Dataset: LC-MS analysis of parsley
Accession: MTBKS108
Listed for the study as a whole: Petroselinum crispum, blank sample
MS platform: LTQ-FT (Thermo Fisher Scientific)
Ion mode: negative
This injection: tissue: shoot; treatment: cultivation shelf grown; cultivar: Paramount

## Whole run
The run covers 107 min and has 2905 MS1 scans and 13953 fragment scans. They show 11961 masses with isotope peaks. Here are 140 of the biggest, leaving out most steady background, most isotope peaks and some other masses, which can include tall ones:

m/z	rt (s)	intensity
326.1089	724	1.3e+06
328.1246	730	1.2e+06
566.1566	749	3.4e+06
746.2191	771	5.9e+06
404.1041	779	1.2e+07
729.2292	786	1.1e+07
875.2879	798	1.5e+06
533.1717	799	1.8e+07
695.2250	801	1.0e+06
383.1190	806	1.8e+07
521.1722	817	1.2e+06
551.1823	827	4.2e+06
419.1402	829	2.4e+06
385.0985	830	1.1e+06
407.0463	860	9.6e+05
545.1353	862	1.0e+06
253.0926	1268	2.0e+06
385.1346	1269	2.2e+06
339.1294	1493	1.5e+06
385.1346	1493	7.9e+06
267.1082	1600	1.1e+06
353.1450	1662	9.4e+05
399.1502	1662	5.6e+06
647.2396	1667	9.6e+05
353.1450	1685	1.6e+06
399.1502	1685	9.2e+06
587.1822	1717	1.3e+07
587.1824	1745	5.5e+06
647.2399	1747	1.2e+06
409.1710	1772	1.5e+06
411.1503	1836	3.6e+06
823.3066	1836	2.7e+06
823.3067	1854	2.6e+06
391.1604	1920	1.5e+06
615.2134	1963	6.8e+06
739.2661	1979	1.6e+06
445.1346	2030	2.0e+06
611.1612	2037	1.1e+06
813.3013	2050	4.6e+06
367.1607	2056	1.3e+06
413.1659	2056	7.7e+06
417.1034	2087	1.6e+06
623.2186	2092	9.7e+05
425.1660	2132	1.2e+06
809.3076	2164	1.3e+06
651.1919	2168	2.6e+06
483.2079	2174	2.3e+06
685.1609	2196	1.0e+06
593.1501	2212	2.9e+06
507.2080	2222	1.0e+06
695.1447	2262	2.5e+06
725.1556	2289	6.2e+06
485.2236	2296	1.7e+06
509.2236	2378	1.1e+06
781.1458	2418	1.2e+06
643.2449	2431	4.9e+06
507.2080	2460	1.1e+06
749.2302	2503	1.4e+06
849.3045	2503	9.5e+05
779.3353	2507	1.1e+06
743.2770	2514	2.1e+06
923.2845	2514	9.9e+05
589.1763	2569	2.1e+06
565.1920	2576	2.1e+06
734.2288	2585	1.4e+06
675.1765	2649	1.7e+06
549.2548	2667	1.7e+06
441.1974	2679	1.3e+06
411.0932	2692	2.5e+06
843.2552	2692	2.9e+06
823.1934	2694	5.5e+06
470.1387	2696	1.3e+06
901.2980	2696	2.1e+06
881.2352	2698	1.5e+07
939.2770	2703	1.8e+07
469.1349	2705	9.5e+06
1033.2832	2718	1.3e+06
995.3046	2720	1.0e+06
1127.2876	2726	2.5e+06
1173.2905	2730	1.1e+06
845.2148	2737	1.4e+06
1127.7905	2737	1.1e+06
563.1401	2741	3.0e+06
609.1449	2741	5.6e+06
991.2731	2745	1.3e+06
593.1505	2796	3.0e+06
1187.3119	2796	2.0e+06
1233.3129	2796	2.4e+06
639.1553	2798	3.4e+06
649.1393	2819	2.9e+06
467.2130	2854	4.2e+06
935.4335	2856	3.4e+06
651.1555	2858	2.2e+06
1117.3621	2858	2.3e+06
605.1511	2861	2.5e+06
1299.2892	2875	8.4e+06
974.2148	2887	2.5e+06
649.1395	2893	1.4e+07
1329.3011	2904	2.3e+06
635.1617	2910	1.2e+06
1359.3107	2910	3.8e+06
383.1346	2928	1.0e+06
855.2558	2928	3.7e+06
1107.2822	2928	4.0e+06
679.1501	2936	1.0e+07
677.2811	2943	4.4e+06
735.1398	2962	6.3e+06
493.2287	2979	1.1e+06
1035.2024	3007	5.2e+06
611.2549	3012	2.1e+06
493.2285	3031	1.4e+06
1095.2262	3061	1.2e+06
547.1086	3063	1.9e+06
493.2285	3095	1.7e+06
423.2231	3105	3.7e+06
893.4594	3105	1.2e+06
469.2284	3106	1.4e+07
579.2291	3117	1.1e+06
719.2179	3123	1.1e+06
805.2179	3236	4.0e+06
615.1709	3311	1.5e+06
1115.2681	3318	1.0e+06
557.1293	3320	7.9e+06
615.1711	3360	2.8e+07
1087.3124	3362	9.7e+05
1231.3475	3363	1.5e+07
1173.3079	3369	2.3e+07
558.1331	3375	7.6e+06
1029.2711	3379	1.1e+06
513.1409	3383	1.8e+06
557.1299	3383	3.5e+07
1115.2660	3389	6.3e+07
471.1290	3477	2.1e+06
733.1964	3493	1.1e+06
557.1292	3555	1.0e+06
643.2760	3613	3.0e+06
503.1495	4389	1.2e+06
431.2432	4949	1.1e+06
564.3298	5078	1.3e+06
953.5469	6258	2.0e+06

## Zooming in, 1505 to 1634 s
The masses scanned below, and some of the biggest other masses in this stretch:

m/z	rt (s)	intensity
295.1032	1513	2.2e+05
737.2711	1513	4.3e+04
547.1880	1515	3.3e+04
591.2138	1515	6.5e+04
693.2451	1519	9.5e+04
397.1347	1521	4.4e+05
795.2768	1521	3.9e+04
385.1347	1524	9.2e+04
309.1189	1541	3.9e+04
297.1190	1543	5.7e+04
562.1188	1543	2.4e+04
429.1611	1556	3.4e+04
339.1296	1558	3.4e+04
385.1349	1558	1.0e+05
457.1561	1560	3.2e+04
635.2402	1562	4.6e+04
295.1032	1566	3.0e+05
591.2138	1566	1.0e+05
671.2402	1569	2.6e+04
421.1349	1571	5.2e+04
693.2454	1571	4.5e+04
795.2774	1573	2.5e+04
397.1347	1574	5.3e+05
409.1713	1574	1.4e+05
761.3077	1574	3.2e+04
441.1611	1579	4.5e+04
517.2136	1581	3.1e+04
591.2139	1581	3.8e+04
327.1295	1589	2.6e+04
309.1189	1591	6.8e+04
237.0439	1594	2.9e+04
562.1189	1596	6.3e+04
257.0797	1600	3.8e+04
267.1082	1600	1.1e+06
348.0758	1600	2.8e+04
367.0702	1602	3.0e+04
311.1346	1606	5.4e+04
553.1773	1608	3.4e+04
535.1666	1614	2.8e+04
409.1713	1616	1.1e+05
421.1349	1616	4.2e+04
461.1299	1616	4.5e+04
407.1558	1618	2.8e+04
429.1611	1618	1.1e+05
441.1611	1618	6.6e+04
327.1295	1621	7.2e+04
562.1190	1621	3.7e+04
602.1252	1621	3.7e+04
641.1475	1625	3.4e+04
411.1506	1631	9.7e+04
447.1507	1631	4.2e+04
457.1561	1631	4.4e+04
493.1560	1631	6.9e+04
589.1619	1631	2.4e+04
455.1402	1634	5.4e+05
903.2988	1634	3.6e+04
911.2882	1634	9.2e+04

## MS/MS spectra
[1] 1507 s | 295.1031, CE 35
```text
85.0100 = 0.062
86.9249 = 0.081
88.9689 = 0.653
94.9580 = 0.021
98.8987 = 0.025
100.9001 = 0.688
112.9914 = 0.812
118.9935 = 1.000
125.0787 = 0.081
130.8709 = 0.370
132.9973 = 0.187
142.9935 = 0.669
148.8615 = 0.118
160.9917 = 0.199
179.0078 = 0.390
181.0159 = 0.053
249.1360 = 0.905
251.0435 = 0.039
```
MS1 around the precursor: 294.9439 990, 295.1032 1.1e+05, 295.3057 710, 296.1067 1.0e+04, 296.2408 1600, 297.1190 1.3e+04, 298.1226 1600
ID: Ion formula C11H19O9-; adduct and structure open. This scan alone may not settle the call. Much of the strong signal is not assigned to this ion.

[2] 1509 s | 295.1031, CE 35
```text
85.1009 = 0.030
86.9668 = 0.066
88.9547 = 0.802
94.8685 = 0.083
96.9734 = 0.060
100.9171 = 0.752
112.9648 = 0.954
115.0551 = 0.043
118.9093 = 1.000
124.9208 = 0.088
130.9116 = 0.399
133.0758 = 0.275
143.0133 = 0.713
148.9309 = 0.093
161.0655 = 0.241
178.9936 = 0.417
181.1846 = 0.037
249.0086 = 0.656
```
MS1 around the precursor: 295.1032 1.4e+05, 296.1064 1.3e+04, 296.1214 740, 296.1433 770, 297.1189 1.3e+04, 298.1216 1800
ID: Ion formula C11H19O9-; adduct and structure open. This scan alone may not settle the call. Much of the strong signal is not assigned to this ion.

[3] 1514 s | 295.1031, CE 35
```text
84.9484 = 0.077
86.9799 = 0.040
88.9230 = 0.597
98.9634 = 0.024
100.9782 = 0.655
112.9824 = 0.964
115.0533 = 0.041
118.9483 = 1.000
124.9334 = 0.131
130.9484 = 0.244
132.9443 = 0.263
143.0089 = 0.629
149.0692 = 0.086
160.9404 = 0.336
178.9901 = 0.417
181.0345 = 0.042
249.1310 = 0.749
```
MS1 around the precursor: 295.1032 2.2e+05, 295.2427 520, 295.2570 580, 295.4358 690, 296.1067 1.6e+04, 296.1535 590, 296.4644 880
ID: Ion formula C11H19O9-; adduct and structure open. This scan alone may not settle the call. Much of the strong signal is not assigned to this ion.

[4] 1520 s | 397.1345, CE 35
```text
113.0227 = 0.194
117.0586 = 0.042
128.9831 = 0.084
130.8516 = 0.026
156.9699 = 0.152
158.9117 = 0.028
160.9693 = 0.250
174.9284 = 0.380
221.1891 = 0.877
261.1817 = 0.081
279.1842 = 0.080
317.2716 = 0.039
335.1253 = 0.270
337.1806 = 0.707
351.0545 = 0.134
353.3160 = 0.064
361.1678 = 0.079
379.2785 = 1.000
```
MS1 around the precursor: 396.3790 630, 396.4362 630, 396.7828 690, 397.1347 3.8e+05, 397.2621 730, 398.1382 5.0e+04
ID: Ion formula C15H25O12-; adduct and structure open. This scan alone may not settle the call. Much of the strong signal is not assigned to this ion.

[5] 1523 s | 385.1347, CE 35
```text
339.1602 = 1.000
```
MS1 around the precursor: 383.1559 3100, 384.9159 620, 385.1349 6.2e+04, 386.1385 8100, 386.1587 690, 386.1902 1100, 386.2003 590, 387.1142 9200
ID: Ion formula C14H25O12-; adduct and structure open. This ion alone may not settle the call. Much of the strong signal is not assigned to this ion.

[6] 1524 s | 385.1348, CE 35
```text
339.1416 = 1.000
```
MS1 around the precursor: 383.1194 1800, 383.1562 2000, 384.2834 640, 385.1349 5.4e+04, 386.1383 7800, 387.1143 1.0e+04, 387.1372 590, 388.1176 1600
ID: Ion formula C14H25O12-; adduct and structure open. This ion alone may not settle the call. Much of the strong signal is not assigned to this ion.

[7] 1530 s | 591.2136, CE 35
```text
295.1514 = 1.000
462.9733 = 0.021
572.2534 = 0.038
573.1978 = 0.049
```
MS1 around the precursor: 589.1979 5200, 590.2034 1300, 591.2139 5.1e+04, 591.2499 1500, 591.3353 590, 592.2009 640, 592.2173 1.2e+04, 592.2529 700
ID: Ion formula probably C22H39O18-. This scan alone may not settle the call. Much of the strong signal is not assigned to this ion.

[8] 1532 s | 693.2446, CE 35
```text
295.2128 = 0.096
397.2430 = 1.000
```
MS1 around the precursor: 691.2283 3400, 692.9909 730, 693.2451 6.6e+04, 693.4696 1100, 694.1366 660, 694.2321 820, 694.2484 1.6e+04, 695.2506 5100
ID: Ranked ion formulas (unconfirmed): C26H45O21- 0.87; C39H37N2O10- 0.11. If C26H45O21-: fragments: 397.2430 C18H37O9-, 295.2128 C14H31O6-.

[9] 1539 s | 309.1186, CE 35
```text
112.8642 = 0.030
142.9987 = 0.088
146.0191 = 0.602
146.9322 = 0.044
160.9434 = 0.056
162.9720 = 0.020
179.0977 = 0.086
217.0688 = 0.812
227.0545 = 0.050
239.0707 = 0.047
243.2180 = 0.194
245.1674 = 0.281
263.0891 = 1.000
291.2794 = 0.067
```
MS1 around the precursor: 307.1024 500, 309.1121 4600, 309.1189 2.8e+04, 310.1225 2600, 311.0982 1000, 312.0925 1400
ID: Ion formula probably C12H21O9-. This scan alone may not settle the call. Much of the strong signal is not assigned to this ion.

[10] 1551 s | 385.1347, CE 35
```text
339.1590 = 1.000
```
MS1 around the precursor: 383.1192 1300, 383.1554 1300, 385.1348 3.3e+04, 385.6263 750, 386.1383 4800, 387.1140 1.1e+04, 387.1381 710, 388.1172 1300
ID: Ion formula probably C14H25O12-. This ion alone may not settle the call. Much of the strong signal is not assigned to this ion.

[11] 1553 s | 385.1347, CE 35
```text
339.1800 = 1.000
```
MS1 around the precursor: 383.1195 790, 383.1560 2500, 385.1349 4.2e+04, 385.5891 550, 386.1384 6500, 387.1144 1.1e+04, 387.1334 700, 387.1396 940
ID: Ion formula probably C14H25O12-. This ion alone may not settle the call. Much of the strong signal is not assigned to this ion.

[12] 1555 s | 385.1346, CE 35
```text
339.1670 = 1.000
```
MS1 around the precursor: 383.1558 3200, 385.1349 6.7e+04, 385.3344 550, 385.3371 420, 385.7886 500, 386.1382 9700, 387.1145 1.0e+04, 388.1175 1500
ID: Ion formula probably C14H25O12-. This ion alone may not settle the call. Much of the strong signal is not assigned to this ion.

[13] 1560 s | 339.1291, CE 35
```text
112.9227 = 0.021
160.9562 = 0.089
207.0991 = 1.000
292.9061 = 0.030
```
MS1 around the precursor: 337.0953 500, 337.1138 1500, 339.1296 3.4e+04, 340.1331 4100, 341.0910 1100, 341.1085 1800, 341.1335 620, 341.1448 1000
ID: Ion formula probably C13H23O10-. This scan alone may not settle the call. Much of the strong signal is not assigned to this ion.

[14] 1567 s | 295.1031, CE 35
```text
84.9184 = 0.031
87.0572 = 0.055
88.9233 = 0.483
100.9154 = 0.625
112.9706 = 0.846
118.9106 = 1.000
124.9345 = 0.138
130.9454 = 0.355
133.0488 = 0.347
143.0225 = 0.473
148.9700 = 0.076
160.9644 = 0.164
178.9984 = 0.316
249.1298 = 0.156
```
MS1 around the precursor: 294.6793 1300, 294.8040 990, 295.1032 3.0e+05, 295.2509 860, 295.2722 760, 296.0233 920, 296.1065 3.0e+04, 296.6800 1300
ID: Ion formula C11H19O9-; adduct and structure open. This scan alone may not settle the call. Much of the strong signal is not assigned to this ion.

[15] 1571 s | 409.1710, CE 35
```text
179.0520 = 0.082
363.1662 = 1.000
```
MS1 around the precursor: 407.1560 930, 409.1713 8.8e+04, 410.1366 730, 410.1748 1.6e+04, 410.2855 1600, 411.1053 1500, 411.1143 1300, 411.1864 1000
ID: Ion formula C17H29O11-; adduct and structure open. Estimated probability 0.99.
Annotated peaks: 363.1662 C16H27O9-

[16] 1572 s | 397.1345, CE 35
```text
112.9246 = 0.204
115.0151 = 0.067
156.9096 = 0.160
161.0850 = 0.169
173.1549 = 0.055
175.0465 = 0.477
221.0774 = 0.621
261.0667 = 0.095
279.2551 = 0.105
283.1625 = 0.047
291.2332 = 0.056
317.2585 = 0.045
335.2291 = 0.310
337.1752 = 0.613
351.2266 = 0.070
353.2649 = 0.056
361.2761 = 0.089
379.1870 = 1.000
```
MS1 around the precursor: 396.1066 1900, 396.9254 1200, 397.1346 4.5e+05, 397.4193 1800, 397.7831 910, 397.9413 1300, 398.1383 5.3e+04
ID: Ion formula C15H25O12-; adduct and structure open. This scan alone may not settle the call. Much of the strong signal is not assigned to this ion.

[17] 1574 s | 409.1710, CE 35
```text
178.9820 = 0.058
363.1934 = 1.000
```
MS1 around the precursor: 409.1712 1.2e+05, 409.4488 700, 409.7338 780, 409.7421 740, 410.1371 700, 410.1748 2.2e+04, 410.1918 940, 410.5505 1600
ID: Ion formula C17H29O11-; adduct and structure open. This scan alone may not settle the call. Much of the strong signal is not assigned to this ion.

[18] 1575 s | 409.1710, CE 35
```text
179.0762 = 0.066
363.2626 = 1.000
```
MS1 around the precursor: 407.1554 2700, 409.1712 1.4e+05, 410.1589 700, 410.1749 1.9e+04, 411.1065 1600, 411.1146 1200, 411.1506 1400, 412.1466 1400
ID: Ion formula C17H29O11-; adduct and structure open. This scan alone may not settle the call. Much of the strong signal is not assigned to this ion.

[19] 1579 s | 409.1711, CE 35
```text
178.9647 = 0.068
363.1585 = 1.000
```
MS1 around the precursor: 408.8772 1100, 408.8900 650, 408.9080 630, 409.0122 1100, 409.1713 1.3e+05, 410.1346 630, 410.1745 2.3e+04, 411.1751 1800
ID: Ion formula C17H29O11-; adduct and structure open. This scan alone may not settle the call. Much of the strong signal is not assigned to this ion.

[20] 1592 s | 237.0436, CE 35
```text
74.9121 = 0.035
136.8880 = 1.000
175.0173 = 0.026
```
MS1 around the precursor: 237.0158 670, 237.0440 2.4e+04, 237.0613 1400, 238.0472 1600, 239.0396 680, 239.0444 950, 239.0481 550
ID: Reads as inorganic or metal-containing ion. Estimated probability 0.65.

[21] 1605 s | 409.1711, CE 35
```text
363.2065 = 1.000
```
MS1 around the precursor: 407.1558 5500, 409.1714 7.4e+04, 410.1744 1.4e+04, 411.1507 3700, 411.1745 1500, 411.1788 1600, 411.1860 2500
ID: Ion formula probably C17H29O11-. This scan alone may not settle the call. Much of the strong signal is not assigned to this ion.

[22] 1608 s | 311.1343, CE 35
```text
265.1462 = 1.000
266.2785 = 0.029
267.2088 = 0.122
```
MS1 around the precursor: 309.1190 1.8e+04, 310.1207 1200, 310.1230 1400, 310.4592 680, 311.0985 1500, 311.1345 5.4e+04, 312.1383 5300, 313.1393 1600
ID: Ion formula probably C12H23O9-. This scan alone may not settle the call. Much of the strong signal is not assigned to this ion.

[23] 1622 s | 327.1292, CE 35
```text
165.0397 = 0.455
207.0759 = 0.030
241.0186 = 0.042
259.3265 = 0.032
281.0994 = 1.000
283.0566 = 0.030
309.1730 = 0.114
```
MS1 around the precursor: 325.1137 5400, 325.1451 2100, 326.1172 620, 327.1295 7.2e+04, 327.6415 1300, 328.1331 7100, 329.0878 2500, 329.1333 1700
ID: Ion formula probably C12H23O10-. This ion alone may not settle the call. Much of the strong signal is not assigned to this ion.

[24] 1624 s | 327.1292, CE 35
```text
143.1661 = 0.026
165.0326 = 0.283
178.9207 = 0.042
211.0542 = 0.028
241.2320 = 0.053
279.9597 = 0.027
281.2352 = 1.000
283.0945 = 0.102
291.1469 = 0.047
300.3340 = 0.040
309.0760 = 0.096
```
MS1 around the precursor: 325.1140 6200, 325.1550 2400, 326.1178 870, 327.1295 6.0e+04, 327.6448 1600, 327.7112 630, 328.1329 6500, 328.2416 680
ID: Ion formula probably C12H23O10-. This ion alone may not settle the call. Much of the strong signal is not assigned to this ion.

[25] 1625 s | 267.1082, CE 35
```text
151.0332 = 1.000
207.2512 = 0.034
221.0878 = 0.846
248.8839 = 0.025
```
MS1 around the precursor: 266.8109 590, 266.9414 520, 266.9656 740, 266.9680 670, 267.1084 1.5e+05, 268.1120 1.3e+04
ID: Ion formula probably C10H19O8-. This scan alone may not settle the call. Much of the strong signal is not assigned to this ion.

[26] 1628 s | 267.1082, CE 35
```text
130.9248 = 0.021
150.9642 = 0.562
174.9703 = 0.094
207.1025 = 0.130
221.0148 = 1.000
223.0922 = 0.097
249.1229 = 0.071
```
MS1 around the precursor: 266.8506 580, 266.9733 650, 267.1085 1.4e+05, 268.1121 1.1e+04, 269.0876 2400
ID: Ion formula probably C10H19O8-. This scan alone may not settle the call. Much of the strong signal is not assigned to this ion.

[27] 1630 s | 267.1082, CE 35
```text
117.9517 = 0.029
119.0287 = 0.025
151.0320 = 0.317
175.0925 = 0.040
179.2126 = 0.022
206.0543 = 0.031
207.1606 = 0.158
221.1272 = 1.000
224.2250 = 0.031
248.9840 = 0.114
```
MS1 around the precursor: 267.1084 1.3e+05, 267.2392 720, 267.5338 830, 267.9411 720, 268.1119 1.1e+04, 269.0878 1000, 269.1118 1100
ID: Ion formula probably C10H19O8-. This scan alone may not settle the call. Much of the strong signal is not assigned to this ion.

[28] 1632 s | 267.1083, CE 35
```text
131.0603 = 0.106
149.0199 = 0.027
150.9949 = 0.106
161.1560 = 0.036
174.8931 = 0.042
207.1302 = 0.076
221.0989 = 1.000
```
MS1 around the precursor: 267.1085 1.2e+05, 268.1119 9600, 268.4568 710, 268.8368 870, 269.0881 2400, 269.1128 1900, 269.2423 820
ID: Ion formula probably C10H19O8-. This scan alone may not settle the call.

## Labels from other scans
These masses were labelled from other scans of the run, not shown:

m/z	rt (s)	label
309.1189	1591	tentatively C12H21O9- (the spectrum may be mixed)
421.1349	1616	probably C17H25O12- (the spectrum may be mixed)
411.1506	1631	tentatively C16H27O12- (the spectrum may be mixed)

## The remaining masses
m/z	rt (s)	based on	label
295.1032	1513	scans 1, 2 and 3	probably C11H19O9- (the spectrum may be mixed)
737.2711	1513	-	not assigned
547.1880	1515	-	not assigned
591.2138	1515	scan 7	tentatively C22H39O18- (the spectrum may be mixed)
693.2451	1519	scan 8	not assigned
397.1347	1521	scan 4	probably C15H25O12- (the spectrum may be mixed)
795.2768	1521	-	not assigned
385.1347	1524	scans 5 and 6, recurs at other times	probably C14H25O12- (the spectrum may be mixed) (perhaps background, or a peak's tail)
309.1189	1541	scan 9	tentatively C12H21O9- (the spectrum may be mixed)
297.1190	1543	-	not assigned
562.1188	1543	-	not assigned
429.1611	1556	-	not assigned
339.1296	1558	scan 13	tentatively C13H23O10- (the spectrum may be mixed)
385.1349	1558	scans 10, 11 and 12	tentatively C14H25O12- (the spectrum may be mixed)
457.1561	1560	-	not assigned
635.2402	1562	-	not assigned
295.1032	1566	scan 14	probably C11H19O9- (the spectrum may be mixed)
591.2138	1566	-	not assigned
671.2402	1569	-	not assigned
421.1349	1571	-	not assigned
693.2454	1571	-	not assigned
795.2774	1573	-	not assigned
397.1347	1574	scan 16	probably C15H25O12- (the spectrum may be mixed)
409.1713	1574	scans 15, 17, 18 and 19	C17H29O11-
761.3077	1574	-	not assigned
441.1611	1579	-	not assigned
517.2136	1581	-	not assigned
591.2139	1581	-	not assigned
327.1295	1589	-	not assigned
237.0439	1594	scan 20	probably an inorganic or metal-containing ion
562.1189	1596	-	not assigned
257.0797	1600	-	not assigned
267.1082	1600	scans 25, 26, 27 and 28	tentatively C10H19O8- (the spectrum may be mixed)
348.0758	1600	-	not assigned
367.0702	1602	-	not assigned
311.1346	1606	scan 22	tentatively C12H23O9- (the spectrum may be mixed)
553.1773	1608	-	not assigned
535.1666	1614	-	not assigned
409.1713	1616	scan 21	tentatively C17H29O11- (the spectrum may be mixed)
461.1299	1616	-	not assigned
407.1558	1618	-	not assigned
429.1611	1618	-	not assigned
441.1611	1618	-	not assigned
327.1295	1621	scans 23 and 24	tentatively C12H23O10- (the spectrum may be mixed)
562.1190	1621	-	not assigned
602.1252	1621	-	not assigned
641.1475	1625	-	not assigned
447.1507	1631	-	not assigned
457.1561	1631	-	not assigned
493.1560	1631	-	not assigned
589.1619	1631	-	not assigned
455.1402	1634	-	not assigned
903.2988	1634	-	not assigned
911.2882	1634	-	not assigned